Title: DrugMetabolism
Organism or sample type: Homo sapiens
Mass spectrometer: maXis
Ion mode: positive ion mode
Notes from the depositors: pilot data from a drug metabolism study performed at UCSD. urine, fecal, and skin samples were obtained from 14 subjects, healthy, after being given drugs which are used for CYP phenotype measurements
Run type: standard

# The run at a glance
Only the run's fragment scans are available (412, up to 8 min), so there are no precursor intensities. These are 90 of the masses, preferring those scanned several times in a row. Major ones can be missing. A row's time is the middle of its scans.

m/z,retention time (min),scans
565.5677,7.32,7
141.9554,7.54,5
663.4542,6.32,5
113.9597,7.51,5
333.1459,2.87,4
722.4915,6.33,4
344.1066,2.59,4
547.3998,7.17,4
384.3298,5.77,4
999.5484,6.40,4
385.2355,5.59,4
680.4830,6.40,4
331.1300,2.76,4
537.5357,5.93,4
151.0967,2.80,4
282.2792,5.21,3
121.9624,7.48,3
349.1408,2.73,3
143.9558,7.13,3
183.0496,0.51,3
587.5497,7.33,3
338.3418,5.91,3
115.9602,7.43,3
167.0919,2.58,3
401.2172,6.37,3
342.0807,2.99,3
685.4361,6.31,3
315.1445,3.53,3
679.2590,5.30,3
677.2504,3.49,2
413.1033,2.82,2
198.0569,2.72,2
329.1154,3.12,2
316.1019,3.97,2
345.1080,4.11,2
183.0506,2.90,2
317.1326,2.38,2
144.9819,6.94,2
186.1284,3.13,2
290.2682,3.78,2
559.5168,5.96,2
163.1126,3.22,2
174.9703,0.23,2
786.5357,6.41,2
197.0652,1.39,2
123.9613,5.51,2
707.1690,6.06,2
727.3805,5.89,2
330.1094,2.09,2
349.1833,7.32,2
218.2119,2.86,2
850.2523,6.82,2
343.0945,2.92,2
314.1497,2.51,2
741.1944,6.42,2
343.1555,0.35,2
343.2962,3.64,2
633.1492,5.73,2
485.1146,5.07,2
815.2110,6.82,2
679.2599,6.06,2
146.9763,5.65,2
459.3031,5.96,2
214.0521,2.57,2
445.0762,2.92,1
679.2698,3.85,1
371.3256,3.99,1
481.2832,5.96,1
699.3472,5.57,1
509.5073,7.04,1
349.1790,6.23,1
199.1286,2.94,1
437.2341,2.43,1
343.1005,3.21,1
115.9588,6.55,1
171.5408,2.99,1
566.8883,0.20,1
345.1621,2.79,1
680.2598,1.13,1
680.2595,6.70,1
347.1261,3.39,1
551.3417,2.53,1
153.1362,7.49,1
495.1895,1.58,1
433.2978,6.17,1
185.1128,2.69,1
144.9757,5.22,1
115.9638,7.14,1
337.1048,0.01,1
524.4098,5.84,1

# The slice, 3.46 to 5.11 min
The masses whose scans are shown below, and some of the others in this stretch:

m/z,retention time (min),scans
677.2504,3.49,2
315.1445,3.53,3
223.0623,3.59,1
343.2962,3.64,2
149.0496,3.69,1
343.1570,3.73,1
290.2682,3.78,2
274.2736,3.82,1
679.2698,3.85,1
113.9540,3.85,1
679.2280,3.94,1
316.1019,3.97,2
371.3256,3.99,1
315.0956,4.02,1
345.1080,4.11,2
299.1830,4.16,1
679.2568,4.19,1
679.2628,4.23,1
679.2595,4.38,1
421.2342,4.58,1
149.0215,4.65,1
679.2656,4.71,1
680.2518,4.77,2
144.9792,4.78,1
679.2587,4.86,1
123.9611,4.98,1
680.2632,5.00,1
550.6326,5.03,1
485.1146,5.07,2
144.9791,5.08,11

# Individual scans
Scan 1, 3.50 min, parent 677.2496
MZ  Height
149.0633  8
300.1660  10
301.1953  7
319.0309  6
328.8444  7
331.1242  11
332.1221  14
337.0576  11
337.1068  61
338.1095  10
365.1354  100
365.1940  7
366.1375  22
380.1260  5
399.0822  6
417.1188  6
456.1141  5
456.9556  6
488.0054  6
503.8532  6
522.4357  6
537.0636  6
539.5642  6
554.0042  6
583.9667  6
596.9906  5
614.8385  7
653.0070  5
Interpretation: Candidate ion formulas, none certain: C30H47O13P2+ 0.21.

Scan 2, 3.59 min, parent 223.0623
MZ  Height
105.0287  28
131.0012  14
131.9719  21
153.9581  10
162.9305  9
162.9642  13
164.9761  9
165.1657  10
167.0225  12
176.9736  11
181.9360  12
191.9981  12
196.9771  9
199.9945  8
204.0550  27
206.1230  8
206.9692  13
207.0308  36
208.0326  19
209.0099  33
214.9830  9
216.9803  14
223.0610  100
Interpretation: Reads as siloxane background ion. This scan alone may not settle the call.

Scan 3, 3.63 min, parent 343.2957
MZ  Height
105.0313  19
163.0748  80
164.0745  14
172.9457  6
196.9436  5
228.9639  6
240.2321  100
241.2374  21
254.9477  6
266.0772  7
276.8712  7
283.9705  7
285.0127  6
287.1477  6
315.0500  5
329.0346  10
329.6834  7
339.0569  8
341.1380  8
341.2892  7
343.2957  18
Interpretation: The ion is C19H39N2O3+. Likely class: Carboxylic acids and derivatives. This scan alone may not settle the call.
Peak formulas, by exact mass:
- 105.0313 C7H5O+
- 163.0748 C10H11O2+
- 240.2321 C15H30NO+

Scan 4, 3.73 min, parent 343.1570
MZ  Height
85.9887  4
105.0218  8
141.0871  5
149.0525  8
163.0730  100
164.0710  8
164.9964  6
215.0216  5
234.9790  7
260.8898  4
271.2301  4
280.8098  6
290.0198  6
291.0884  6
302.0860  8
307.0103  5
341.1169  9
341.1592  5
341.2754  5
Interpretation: [M+H]+ of C20H22O5; best candidate, uncertain: Di(propylene glycol) dibenzoate, CC(COCC(C)OC(=O)c1ccccc1)OC(=O)c1ccccc1. This scan alone may not settle the call.
Ranked candidates for C20H22O5 [M+H]+:
- Di(propylene glycol) dibenzoate, CC(COCC(C)OC(=O)c1ccccc1)OC(=O)c1ccccc1, p=0.56
- 2-(2-benzoyloxypropoxy)propyl benzoate, CC(COC(=O)c1ccccc1)OCC(C)OC(=O)c1ccccc1, p=0.10
- 3-(3-benzoyloxypropoxy)propyl benzoate, O=C(OCCCOCCCOC(=O)c1ccccc1)c1ccccc1, p=0.09
- 2-(1-benzoyloxypropan-2-yloxy)propyl benzoate, CC(COC(=O)c1ccccc1)OC(C)COC(=O)c1ccccc1, p=0.08
- other, p=0.17
Peak formulas, by exact mass:
- 163.0730 C10H11O2+

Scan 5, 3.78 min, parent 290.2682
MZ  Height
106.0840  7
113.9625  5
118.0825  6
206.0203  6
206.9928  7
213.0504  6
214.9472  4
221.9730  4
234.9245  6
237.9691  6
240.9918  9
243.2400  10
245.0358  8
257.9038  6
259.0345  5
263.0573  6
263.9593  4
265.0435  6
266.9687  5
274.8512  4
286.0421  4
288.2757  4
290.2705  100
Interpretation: Ion formula probably C16H36NO3+. This scan alone may not settle the call.

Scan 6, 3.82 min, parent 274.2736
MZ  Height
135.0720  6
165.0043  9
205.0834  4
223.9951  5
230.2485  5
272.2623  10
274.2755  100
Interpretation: Ion formula probably C16H36NO2+.

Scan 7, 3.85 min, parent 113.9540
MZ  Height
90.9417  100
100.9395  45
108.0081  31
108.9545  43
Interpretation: Reads as inorganic or metal-containing ion. This scan alone may not settle the call.

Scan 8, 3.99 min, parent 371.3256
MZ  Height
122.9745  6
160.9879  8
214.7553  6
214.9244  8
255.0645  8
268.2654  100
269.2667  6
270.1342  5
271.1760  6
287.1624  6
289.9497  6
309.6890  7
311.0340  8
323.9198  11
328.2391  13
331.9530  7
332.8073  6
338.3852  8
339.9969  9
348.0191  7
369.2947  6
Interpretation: The ion is C21H43N2O3+. This scan alone may not settle the call.

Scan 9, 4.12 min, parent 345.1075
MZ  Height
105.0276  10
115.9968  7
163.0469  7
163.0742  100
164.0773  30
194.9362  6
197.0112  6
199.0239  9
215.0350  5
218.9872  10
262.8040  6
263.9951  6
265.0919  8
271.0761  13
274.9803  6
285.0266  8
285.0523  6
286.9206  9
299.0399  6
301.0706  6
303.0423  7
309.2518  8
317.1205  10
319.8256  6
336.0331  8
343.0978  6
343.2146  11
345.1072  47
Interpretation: Candidate ion formulas, none certain: C17H17N2O6+ 0.39.

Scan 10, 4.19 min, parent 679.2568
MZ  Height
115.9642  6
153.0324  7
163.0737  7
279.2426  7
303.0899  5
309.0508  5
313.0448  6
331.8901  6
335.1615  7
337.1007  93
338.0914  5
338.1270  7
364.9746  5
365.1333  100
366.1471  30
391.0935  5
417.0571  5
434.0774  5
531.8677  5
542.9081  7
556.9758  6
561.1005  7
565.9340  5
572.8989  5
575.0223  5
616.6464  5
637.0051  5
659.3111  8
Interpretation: Candidate ion formulas, none certain: C26H48O18P+ 0.11.

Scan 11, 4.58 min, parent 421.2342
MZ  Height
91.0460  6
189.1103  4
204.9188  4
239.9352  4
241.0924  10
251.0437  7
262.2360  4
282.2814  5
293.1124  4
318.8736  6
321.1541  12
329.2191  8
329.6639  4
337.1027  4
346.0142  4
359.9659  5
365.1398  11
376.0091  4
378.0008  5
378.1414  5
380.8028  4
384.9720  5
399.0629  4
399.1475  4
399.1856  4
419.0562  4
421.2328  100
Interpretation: Ion formula probably C18H39NaO7P+. This scan alone may not settle the call.

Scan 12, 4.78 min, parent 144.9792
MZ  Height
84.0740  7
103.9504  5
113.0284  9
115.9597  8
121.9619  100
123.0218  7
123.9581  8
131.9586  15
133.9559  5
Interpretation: Reads as inorganic or metal-containing ion. This scan alone may not settle the call.

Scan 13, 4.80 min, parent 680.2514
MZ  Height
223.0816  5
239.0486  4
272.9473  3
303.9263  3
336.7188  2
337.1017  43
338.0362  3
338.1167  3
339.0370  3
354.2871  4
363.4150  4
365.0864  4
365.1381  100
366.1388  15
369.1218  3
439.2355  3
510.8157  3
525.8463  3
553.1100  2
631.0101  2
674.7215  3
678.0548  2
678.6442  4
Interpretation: Candidate ion formulas, none certain: C30H43NNaO15+ 0.09.

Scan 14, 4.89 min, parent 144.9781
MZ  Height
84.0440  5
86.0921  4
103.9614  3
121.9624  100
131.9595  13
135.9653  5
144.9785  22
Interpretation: Reads as inorganic or metal-containing ion. This scan alone may not settle the call.

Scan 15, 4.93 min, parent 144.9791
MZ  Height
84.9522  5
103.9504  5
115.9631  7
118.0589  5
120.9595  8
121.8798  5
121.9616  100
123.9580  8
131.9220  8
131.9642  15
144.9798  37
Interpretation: Reads as inorganic or metal-containing ion.

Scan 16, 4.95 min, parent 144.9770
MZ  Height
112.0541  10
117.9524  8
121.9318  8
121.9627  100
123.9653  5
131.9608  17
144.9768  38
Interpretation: Reads as inorganic or metal-containing ion. This scan alone may not settle the call.

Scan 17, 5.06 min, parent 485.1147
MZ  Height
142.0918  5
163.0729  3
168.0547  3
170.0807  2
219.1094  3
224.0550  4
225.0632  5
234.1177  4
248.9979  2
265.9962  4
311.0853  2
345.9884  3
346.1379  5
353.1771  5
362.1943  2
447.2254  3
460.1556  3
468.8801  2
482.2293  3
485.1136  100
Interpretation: Ion formula probably C23H21F3N2NaO3S+. Another ion of the same compound would help confirm this.

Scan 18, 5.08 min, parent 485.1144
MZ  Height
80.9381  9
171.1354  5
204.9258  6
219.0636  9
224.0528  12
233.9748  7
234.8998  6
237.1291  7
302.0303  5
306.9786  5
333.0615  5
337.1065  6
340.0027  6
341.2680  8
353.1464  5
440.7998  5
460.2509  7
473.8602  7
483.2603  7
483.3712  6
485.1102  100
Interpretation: Ion formula probably C23H21F3N2NaO3S+. Another ion of the same compound would help confirm this.

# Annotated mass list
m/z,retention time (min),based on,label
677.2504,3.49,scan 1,unknown
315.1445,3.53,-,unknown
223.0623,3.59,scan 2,probably a siloxane background ion
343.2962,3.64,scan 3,probably C19H39N2O3+
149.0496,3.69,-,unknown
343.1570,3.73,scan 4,"tentatively Di(propylene glycol) dibenzoate, C20H22O5 [M+H]+, usually a lab contaminant"
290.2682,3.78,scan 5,tentatively C16H36NO3+
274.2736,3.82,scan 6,tentatively C16H36NO2+
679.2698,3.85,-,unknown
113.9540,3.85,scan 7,probably an inorganic or metal-containing ion
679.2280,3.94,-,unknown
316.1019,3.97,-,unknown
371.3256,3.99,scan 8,probably C21H43N2O3+
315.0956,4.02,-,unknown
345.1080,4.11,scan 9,unknown
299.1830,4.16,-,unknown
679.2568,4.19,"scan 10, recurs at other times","unknown (perhaps background, or a peak's tail)"
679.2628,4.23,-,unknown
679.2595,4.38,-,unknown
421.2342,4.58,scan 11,tentatively C18H39NaO7P+
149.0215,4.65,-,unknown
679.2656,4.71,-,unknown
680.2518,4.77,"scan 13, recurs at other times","unknown (perhaps background, or a peak's tail)"
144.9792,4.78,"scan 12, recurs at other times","probably an inorganic or metal-containing ion (perhaps background, or a peak's tail)"
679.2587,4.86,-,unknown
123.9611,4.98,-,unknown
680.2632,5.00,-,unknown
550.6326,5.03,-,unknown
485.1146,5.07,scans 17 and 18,tentatively C23H21F3N2NaO3S+
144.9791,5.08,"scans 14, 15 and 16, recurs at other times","probably an inorganic or metal-containing ion (perhaps background, or a peak's tail)"